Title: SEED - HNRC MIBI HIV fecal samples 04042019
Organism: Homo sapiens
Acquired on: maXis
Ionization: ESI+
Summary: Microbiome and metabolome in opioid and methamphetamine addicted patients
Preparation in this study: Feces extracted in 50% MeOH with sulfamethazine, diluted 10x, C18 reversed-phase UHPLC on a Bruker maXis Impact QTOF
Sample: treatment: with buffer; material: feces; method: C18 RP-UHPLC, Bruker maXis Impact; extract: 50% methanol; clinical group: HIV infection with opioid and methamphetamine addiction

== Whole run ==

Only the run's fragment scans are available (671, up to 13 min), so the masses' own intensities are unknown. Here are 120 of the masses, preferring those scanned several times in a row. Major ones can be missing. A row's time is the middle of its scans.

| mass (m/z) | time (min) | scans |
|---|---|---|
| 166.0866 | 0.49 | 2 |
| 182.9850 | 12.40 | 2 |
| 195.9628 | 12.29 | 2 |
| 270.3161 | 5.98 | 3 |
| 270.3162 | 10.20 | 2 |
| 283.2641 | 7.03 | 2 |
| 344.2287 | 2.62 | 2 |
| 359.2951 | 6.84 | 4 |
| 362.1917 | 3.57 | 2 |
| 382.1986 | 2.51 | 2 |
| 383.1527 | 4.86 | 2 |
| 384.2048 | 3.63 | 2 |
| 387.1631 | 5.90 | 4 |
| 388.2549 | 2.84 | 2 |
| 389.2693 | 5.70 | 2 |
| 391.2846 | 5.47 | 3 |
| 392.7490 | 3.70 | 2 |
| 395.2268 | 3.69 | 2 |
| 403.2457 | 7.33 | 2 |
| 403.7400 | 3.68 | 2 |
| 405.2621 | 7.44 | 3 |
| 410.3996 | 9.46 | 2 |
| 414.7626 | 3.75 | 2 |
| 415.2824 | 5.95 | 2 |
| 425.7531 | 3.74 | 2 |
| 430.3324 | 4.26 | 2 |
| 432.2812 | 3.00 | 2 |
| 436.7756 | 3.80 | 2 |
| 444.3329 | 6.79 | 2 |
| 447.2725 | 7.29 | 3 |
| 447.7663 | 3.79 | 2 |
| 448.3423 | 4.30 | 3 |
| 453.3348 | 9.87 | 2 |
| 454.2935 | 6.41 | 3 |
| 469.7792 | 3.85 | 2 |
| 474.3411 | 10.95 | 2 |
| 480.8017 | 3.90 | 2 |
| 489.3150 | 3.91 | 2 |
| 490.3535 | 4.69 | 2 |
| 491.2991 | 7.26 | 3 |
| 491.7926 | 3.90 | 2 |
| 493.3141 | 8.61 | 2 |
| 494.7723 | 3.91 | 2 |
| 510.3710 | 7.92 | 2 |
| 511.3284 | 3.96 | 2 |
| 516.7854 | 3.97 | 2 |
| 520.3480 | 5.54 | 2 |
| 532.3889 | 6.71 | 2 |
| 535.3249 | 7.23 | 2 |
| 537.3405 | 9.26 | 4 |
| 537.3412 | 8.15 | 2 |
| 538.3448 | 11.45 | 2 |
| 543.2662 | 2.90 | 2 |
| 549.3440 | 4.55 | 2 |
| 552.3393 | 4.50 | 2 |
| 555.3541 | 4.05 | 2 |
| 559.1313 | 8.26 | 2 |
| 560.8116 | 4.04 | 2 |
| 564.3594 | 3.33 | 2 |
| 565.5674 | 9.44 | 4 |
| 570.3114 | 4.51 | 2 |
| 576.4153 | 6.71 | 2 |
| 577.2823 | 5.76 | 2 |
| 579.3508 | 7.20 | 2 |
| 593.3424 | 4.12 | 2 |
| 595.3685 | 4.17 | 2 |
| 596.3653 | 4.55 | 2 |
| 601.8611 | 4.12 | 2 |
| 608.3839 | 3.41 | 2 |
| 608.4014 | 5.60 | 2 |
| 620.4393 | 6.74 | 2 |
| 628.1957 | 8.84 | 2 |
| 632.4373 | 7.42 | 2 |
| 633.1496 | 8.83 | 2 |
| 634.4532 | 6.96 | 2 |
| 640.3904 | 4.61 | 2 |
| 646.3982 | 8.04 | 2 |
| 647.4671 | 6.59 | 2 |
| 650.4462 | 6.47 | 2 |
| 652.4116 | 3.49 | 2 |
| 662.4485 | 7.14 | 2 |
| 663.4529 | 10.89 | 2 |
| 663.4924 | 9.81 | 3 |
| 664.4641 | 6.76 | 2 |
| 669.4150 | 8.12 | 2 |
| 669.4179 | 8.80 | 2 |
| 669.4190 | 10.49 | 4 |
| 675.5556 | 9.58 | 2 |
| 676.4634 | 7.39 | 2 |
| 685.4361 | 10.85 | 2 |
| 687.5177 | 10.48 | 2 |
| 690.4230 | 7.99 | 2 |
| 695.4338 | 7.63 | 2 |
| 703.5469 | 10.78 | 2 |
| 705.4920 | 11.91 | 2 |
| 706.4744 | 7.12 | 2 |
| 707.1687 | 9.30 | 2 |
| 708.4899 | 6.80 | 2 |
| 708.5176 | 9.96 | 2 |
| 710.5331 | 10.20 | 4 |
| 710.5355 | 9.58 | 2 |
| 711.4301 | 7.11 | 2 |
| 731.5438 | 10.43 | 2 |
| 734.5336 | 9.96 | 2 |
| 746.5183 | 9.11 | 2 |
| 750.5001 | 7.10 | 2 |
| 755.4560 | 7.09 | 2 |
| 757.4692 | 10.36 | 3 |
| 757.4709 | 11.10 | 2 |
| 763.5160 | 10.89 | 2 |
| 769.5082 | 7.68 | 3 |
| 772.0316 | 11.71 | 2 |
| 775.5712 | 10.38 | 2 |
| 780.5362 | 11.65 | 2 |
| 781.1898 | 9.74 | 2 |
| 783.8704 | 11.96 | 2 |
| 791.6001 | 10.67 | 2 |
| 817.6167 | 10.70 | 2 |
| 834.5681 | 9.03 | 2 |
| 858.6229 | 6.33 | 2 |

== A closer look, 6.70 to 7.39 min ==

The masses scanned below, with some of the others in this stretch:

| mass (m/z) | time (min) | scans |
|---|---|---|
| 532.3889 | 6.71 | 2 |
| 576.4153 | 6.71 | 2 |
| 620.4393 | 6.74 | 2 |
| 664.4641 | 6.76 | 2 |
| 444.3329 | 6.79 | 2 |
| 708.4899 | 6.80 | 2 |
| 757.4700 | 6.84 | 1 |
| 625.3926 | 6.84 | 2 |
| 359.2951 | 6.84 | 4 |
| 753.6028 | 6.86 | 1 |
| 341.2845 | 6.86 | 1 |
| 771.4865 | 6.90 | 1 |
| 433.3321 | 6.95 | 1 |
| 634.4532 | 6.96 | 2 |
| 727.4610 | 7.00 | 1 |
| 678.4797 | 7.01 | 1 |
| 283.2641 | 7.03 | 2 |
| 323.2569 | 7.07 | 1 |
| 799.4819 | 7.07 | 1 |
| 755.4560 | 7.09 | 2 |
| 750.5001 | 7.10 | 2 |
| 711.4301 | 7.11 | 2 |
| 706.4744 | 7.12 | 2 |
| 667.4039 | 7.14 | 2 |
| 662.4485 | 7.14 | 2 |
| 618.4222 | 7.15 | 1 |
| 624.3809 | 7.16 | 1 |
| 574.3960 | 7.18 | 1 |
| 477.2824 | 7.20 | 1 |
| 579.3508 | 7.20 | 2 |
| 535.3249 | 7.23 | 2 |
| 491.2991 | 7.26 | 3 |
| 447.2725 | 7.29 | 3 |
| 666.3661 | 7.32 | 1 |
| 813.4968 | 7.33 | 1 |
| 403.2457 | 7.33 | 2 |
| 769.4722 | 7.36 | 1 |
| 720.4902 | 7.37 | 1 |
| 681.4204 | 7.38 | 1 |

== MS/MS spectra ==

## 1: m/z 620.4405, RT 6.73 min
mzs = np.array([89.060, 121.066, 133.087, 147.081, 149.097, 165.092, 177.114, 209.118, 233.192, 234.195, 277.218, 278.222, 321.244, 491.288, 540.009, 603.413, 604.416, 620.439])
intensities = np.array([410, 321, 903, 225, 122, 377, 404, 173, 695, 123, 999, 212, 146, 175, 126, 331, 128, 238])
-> C32H62NO10+; most likely C32H58O10 as [M+NH4]+. No structure assigned. This scan alone may not settle the call.
Peak assignments: 620.439 C32H62NO10+ (precursor) | 603.413 C32H59O10+ | 321.244 C23H31N+• | 209.118 C12H17O3+ | 165.092 C10H13O2+ | 149.097 C10H13O+ | 147.081 C10H11O+ | 133.087 C6H13O3+ | 121.066 C8H9O+ | 89.060 C4H9O2+
Structure candidates for C32H58O10 [M+NH4]+, most likely first: CCCCCCCCc1ccc(OCCOCCOCCOCCOCCOCCOCCOCCOCCO)cc1: 0.21 | Igepal CA, CC(C)(C)CC(C)(C)c1ccc(OCCOCCOCCOCCOCCOCCOCCOCCOCCO)cc1: 0.12 | none of these: 0.67

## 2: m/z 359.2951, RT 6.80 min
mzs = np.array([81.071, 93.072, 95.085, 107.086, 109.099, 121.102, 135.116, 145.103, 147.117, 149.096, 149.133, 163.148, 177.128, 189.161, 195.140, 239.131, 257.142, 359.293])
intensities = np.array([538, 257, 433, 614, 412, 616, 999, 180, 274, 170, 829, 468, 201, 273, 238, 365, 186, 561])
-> Tentatively Lithocholic acid, CC(CCC(=O)O)C1CCC2C3CCC4CC(O)CCC4(C)C3CCC12C (C24H40O3, [M+H-H2O]+).
Peak assignments: 359.293 C24H39O2+ (precursor) | 177.128 C12H17O+ | 163.148 C12H19+ | 149.133 C11H17+ | 149.096 C10H13O+ | 147.117 C11H15+ | 135.116 C10H15+ | 121.102 C9H13+ | 107.086 C8H11+ | 95.085 C7H11+
Structure candidates for C24H40O3 [M+H-H2O]+, most likely first: Lithocholic acid, CC(CCC(=O)O)C1CCC2C3CCC4CC(O)CCC4(C)C3CCC12C: 0.59 | CC(CCC(=O)O)C1CCC2C3CCC4CCCC(O)C4(C)C3CCC12C: 0.04 | 7alpha-Hydroxy-5beta-cholan-24-oic Acid, CC(CCC(=O)O)C1CCC2C3C(O)CC4CCCCC4(C)C3CCC12C: 0.03 | none of these: 0.34

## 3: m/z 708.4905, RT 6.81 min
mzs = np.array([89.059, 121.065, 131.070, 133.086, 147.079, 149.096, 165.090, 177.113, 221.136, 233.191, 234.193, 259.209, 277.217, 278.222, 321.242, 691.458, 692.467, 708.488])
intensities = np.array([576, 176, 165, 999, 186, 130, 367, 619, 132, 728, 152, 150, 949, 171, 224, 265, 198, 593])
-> C36H70NO12+; most likely C36H66O12 as [M+NH4]+. No structure assigned.
Peak assignments: 708.488 C36H70NO12+ (precursor) | 321.242 C20H33O3+ | 277.217 C18H29O2+ | 233.191 C16H25O+ | 177.113 C8H17O4+ | 149.096 C10H13O+ | 133.086 C6H13O3+ | 131.070 C6H11O3+ | 121.065 C8H9O+ | 89.059 C4H9O2+
Structure candidates for C36H66O12 [M+NH4]+, most likely first: Octoxynol-11, CC(C)(C)CC(C)(C)c1ccc(OCCOCCOCCOCCOCCOCCOCCOCCOCCOCCOCCO)cc1: 0.44 | CCCCCCCCc1ccc(OCCOCCOCCOCCOCCOCCOCCOCCOCCOCCOCCO)cc1: 0.20 | none of these: 0.36

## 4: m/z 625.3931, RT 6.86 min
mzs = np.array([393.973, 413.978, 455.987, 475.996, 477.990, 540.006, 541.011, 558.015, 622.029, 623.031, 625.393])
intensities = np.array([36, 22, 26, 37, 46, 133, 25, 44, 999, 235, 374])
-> The ion is C32H58NaO10+. Another ion of the same compound would help confirm this. Some main peaks are unassigned, so the spectrum may be mixed.

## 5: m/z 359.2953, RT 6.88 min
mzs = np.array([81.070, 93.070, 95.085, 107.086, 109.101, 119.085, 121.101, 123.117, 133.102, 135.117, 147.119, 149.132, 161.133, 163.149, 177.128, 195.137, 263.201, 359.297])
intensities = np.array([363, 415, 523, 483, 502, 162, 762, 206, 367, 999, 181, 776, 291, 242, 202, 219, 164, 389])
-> Tentatively Lithocholic acid, CC(CCC(=O)O)C1CCC2C3CCC4CC(O)CCC4(C)C3CCC12C (C24H40O3, [M+H-H2O]+). Class: Steroids and steroid derivatives.
Peak assignments: 359.297 C24H39O2+ (precursor) | 263.201 C17H27O2+ | 195.137 C12H19O2+ | 177.128 C12H17O+ | 163.149 C12H19+ | 161.133 C12H17+ | 149.132 C11H17+ | 135.117 C10H15+ | 133.102 C10H13+ | 123.117 C9H15+ | 121.101 C9H13+ | 119.085 C9H11+ | 109.101 C8H13+ | 107.086 C8H11+ | 95.085 C7H11+ | 93.070 C7H9+ | 81.070 C6H9+
Structure candidates for C24H40O3 [M+H-H2O]+, most likely first: Lithocholic acid, CC(CCC(=O)O)C1CCC2C3CCC4CC(O)CCC4(C)C3CCC12C: 0.60 | CC(CCC(=O)O)C1CCC2C3CCC4CCCC(O)C4(C)C3CCC12C: 0.04 | 7alpha-Hydroxy-5beta-cholan-24-oic Acid, CC(CCC(=O)O)C1CCC2C3C(O)CC4CCCCC4(C)C3CCC12C: 0.03 | none of these: 0.33

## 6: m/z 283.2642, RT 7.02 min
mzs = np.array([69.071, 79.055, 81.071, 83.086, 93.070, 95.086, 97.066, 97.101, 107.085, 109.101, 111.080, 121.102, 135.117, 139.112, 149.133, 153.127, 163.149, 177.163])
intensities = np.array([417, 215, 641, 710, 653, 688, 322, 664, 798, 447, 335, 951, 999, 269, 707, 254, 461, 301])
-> C18H35O2+; most likely C18H34O2 as [M+H]+. No structure assigned. Class: Fatty Acyls.
Peak assignments: 153.127 C10H17O+ | 149.133 C11H17+ | 139.112 C9H15O+ | 135.117 C10H15+ | 121.102 C9H13+ | 111.080 C7H11O+ | 109.101 C8H13+ | 107.085 C8H11+ | 97.101 C7H13+ | 95.086 C7H11+ | 93.070 C7H9+ | 83.086 C6H11+ | 81.071 C6H9+ | 79.055 C6H7+ | 69.071 C5H9+

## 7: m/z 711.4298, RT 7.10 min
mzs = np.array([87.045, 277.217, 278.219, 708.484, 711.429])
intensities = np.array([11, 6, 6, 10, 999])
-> Tentative composition C36H64NaO12+. Another ion of the same compound would help confirm this.
Peak assignments: 711.429 C36H64NaO12+ (precursor) | 277.217 C18H29O2+ | 87.045 C4H7O2+

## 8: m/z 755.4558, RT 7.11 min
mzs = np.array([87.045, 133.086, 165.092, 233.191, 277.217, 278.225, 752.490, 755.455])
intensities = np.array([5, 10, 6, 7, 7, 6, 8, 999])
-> C38H68NaO13+; most likely C38H68O13 as [M+Na]+. No structure assigned. Another ion of the same compound would help confirm this.
Peak assignments: 755.455 C38H68NaO13+ (precursor) | 278.225 C18H30O2+• | 277.217 C18H29O2+ | 233.191 C16H25O+ | 165.092 C10H13O2+ | 133.086 C6H13O3+ | 87.045 C4H7O2+

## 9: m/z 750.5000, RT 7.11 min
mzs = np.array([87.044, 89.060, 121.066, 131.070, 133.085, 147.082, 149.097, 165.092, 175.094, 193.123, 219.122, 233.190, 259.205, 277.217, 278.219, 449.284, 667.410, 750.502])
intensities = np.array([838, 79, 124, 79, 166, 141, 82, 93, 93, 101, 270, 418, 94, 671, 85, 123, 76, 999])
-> Appears at about the same time as scan 8, and together they fit one molecule, C38H68O13, as [M+Na]+ there and [M+NH4]+ here. Tentatively CCCCCCCCc1ccc(OCCOCCOCCOCCOCCOCCOCCOCCOCCOCCOCCOC(C)=O)cc1 or a related isomer (C38H68O13, [M+NH4]+).
Peak assignments: 750.502 C38H72NO13+ (precursor) | 277.217 C18H29O2+ | 259.205 C18H27O+ | 233.190 C16H25O+ | 219.122 C10H19O5+ | 193.123 C12H17O2+ | 165.092 C10H13O2+ | 149.097 C10H13O+ | 131.070 C6H11O3+ | 121.066 C8H9O+ | 89.060 C4H9O2+ | 87.044 C4H7O2+

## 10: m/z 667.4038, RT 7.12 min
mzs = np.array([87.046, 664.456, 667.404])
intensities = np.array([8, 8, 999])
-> The ion is C34H60NaO11+. Another ion of the same compound would help confirm this.

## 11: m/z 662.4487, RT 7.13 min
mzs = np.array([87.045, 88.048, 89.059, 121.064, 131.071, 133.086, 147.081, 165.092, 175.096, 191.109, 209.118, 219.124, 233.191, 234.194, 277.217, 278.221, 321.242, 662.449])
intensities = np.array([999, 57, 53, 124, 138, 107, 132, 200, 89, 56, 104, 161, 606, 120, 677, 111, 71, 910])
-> Tentatively CCCCCCCCc1ccc(OCCOCCOCCOCCOCCOCCOCCOCCOCCOC(C)=O)cc1 or a related isomer (C34H60O11, [M+NH4]+).
Peak assignments: 662.449 C34H64NO11+ (precursor) | 321.242 C20H33O3+ | 277.217 C18H29O2+ | 233.191 C16H25O+ | 219.124 C10H19O5+ | 209.118 C12H17O3+ | 175.096 C8H15O4+ | 165.092 C10H13O2+ | 147.081 C10H11O+ | 133.086 C6H13O3+ | 131.071 C6H11O3+ | 121.064 C8H9O+ | 89.059 C4H9O2+ | 87.045 C4H7O2+
Structure candidates for C34H60O11 [M+NH4]+, most likely first: CCCCCCCCc1ccc(OCCOCCOCCOCCOCCOCCOCCOCCOCCOC(C)=O)cc1: 0.22 | CC(=O)OCCOCCOCCOCCOCCOCCOCCOCCOCCOc1ccc(C(C)(C)CC(C)(C)C)cc1 (in silico): 0.06 | none of these: 0.72

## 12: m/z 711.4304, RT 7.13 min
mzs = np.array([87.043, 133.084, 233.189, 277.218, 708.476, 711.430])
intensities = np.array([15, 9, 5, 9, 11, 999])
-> Tentative composition C36H64NaO12+. Another ion of the same compound would help confirm this.

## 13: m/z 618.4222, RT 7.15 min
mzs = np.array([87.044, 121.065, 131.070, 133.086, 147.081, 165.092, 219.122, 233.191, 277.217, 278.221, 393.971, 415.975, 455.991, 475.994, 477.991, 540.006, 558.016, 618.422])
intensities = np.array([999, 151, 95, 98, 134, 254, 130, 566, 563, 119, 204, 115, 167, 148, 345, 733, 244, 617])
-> Tentatively CCCCCCCCc1ccc(OCCOCCOCCOCCOCCOCCOCCOCCOC(C)=O)cc1 or a related isomer (C32H56O10, [M+NH4]+).
Peak assignments: 618.422 C32H60NO10+ (precursor) | 277.217 C18H29O2+ | 233.191 C16H25O+ | 219.122 C10H19O5+ | 165.092 C10H13O2+ | 147.081 C10H11O+ | 133.086 C6H13O3+ | 131.070 C6H11O3+ | 121.065 C8H9O+ | 87.044 C4H7O2+
Structure candidates for C32H56O10 [M+NH4]+, most likely first: CCCCCCCCc1ccc(OCCOCCOCCOCCOCCOCCOCCOCCOC(C)=O)cc1: 0.28 | CC(=O)OCCOCCOCCOCCOCCOCCOCCOCCOc1ccc(C(C)(C)CC(C)(C)C)cc1 (in silico): 0.11 | none of these: 0.61

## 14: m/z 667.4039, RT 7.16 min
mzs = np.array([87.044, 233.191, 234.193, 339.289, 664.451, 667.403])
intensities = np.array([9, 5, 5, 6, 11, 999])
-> Appears at about the same time as scan 11, and together they fit one molecule, C34H60O11, as [M+NH4]+ there and [M+Na]+ here. The ion is then C34H60NaO11+.
Peak assignments: 667.403 C34H60NaO11+ (precursor) | 233.191 C16H25O+ | 87.044 C4H7O2+

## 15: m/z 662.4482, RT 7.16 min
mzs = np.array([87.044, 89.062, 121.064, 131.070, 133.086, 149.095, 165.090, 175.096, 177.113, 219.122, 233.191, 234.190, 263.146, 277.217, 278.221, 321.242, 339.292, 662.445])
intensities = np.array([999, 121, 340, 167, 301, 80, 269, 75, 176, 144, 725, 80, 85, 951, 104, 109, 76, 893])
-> Tentatively CCCCCCCCc1ccc(OCCOCCOCCOCCOCCOCCOCCOCCOCCOC(C)=O)cc1 or a related isomer (C34H60O11, [M+NH4]+).
Peak assignments: 662.445 C34H64NO11+ (precursor) | 321.242 C20H33O3+ | 277.217 C18H29O2+ | 233.191 C16H25O+ | 177.113 C8H17O4+ | 175.096 C8H15O4+ | 133.086 C6H13O3+ | 131.070 C6H11O3+ | 121.064 C8H9O+ | 87.044 C4H7O2+
Structure candidates for C34H60O11 [M+NH4]+, most likely first: CCCCCCCCc1ccc(OCCOCCOCCOCCOCCOCCOCCOCCOCCOC(C)=O)cc1: 0.22 | CC(=O)OCCOCCOCCOCCOCCOCCOCCOCCOCCOc1ccc(C(C)(C)CC(C)(C)C)cc1 (in silico): 0.06 | none of these: 0.72

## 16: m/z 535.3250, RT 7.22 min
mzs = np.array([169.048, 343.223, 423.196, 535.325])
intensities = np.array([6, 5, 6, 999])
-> The ion is C28H48NaO8+. This scan alone may not settle the call.

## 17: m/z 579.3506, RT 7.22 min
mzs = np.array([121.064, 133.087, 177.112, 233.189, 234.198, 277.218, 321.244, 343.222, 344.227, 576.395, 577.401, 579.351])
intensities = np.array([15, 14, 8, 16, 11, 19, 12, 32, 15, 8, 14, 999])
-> The ion is C30H52NaO9+. Another ion of the same compound would help confirm this.

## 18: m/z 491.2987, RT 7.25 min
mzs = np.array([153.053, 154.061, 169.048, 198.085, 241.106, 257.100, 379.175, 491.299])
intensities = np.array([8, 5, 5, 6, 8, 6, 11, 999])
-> C26H44NaO7+; most likely C26H44O7 as [M+Na]+. No structure assigned.
Peak assignments: 491.299 C26H44NaO7+ (precursor) | 379.175 C18H28NaO7+ | 257.100 C10H18NaO6+ | 241.106 C10H18NaO5+ | 169.048 C6H10NaO4+ | 153.053 C6H10NaO3+

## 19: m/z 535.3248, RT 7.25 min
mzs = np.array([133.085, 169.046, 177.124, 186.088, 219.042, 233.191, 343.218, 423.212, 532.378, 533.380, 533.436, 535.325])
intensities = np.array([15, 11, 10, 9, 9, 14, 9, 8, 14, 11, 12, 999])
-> The ion is C28H48NaO8+. This scan alone may not settle the call.

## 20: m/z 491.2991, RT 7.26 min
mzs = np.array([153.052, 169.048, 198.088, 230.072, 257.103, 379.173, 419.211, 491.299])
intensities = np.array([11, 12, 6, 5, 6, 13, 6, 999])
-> C26H44NaO7+; most likely C26H44O7 as [M+Na]+. No structure assigned.
Peak assignments: 491.299 C26H44NaO7+ (precursor) | 379.173 C18H28NaO7+ | 257.103 C12H17O6+ | 198.088 C10H14O4+• | 169.048 C6H10NaO4+ | 153.052 C6H10NaO3+

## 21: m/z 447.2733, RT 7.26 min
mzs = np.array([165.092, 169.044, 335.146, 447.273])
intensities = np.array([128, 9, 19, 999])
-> C24H40NaO6+; most likely C24H40O6 as [M+Na]+. No structure assigned. This scan alone may not settle the call.
Peak assignments: 447.273 C24H40NaO6+ (precursor) | 335.146 C16H24NaO6+ | 165.092 C10H13O2+

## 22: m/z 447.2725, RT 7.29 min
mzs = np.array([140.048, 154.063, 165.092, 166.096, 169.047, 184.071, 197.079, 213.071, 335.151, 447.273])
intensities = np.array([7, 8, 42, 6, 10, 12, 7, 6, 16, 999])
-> C24H40NaO6+; most likely C24H40O6 as [M+Na]+. No structure assigned.
Peak assignments: 447.273 C24H40NaO6+ (precursor) | 197.079 C8H14NaO4+ | 169.047 C6H10NaO4+ | 165.092 C10H13O2+ | 154.063 C8H10O3+• | 140.048 C7H8O3+•
Structure candidates for C24H40O6 [M+Na]+, most likely first: CC(=O)OCCOCCOCCOCCOc1ccc(C(C)(C)CC(C)(C)C)cc1 (in silico): 0.16 | none of these: 0.84

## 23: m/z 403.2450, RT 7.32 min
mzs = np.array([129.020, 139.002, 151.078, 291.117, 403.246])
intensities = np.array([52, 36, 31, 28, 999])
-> Tentative composition C22H36NaO5+. This scan alone may not settle the call.

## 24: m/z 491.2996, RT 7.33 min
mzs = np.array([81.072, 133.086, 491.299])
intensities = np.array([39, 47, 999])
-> Tentative composition C26H44NaO7+. This scan alone may not settle the call.
Structure candidates for C26H44O7 [M+Na]+, most likely first: simplexin B, CCCC(=O)OC1(C)CCC(O)C(C)(O)CC2OC1C1C(C(C)C)CCC(C)(OC(C)=O)C21: 0.05 | pachycladin A, CCCC(=O)OC1(C)CCC(C(C)C)C2C3OC(CC(C)(O)C(O)CCC3(C)OC(C)=O)C21: 0.05 | CCCC(=O)OC1(C)CCC(OC(C)=O)C(C)(O)CC2OC1C1C(C(C)C)CCC(C)(O)C21: 0.05 | none of these: 0.85

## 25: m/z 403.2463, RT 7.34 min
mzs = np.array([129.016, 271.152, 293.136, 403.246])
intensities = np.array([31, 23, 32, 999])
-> Tentative composition C22H36NaO5+.
Peak assignments: 403.246 C22H36NaO5+ (precursor) | 293.136 C14H22NaO5+ | 271.152 C12H24NaO5+ | 129.016 C3H6NaO4+
Structure candidates for C22H36O5 [M+Na]+, most likely first: Limaprost, CCCCC(C)CC(O)C=CC1C(O)CC(=O)C1CCCCC=CC(=O)O: 0.27 | none of these: 0.73

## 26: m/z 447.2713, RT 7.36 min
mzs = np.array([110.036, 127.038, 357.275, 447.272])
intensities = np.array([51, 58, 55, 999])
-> Tentative composition C24H40NaO6+. This scan alone may not settle the call.
Peak assignments: 447.272 C24H40NaO6+ (precursor) | 127.038 C4H8NaO3+ | 110.036 C6H6O2+•
Structure candidates for C24H40O6 [M+Na]+, most likely first: CC(=O)OCCOCCOCCOCCOc1ccc(C(C)(C)CC(C)(C)C)cc1 (in silico): 0.10 | none of these: 0.90

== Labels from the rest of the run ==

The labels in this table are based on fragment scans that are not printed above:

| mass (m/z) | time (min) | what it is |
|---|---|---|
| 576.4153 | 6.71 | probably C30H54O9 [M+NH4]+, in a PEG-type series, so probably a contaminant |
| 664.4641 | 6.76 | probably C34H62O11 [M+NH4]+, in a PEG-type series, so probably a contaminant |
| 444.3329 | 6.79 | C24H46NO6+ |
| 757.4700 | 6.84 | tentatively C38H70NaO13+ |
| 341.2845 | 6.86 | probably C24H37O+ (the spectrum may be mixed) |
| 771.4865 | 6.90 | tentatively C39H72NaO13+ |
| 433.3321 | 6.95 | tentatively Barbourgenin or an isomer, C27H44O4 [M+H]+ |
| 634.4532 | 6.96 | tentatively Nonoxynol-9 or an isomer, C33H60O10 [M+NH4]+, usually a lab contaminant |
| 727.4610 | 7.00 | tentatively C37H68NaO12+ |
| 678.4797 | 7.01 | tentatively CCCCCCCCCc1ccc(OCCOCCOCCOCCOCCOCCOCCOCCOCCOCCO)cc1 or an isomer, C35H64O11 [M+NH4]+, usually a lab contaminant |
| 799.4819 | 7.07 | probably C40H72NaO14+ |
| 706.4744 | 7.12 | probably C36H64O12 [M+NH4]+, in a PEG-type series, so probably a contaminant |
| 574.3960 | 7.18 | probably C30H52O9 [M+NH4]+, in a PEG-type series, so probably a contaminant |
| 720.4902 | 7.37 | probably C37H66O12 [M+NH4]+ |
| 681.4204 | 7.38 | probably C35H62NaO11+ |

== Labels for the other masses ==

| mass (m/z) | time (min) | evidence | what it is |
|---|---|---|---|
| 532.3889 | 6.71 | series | likely a PEG-type polymer or detergent, one of a series 44.026 Da apart in neutral mass |
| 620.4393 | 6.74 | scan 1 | probably C32H58O10 [M+NH4]+, in a PEG-type series, so probably a contaminant |
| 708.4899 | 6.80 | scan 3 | probably C36H66O12 [M+NH4]+, in a PEG-type series, so probably a contaminant |
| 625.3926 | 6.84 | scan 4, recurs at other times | probably C32H58NaO10+ (the spectrum may be mixed) (perhaps background, or a peak's tail) |
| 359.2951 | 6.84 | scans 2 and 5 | tentatively Lithocholic acid, C24H40O3 [M+H-H2O]+ |
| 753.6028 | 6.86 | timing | probably [2M+H]+ of the molecule that gives 359.2951 (tentatively Lithocholic acid) |
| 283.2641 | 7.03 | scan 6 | probably C18H34O2 [M+H]+ |
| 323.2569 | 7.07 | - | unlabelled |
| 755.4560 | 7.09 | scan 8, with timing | probably [M+Na]+ of the molecule that gives 750.5001 (C38H68O13), usually a lab contaminant |
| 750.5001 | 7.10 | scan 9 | tentatively CCCCCCCCc1ccc(OCCOCCOCCOCCOCCOCCOCCOCCOCCOCCOCCOC(C)=O)cc1 or an isomer, C38H68O13 [M+NH4]+, usually a lab contaminant |
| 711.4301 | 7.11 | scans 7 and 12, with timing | probably [M+Na]+ of the molecule that gives 706.4744 (C36H64O12), in a PEG-type series, so probably a contaminant |
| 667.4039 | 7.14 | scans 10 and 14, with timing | probably [M+Na]+ of the molecule that gives 662.4485 (C34H60O11), usually a lab contaminant |
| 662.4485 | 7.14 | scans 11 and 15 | tentatively CCCCCCCCc1ccc(OCCOCCOCCOCCOCCOCCOCCOCCOCCOC(C)=O)cc1 or an isomer, C34H60O11 [M+NH4]+, usually a lab contaminant |
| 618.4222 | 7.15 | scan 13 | tentatively CCCCCCCCc1ccc(OCCOCCOCCOCCOCCOCCOCCOCCOC(C)=O)cc1 or an isomer, C32H56O10 [M+NH4]+, usually a lab contaminant |
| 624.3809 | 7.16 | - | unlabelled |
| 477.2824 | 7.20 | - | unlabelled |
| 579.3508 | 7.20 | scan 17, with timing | probably [M+Na]+ of the molecule that gives 574.3960 (C30H52O9), in a PEG-type series, so probably a contaminant |
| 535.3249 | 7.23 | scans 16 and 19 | probably C28H48NaO8+, in a PEG-type series, so probably a contaminant |
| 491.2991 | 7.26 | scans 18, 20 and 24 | probably C26H44O7 [M+Na]+, in a PEG-type series, so probably a contaminant |
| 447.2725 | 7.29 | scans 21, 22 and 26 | probably C24H40O6 [M+Na]+, in a PEG-type series, so probably a contaminant |
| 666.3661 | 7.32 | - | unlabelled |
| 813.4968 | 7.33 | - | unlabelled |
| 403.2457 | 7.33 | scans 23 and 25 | tentatively C22H36NaO5+, in a PEG-type series, so probably a contaminant |
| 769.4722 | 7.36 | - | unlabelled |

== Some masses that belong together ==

- At 6.84 min, 2 masses probably come from one molecule, tentatively Lithocholic acid (C24H40O3): 359.2951 [M+H-H2O]+ and 753.6028 [2M+H]+.
- At 7.10 min, 2 masses probably come from one molecule, tentatively CCCCCCCCc1ccc(OCCOCCOCCOCCOCCOCCOCCOCCOCCOCCOCCOC(C)=O)cc1 or an isomer (C38H68O13), usually a lab contaminant: 750.5001 [M+NH4]+ and 755.4560 [M+Na]+.
- At 7.12 min, 2 masses probably come from one molecule, C36H64O12, in a PEG-type series, so probably a contaminant: 706.4744 [M+NH4]+ and 711.4301 [M+Na]+.
- At 7.14 min, 2 masses probably come from one molecule, tentatively CCCCCCCCc1ccc(OCCOCCOCCOCCOCCOCCOCCOCCOCCOC(C)=O)cc1 or an isomer (C34H60O11), usually a lab contaminant: 662.4485 [M+NH4]+ and 667.4039 [M+Na]+.
- At 7.18 min, 2 masses probably come from one molecule, C30H52O9, in a PEG-type series, so probably a contaminant: 574.3960 [M+NH4]+ and 579.3508 [M+Na]+.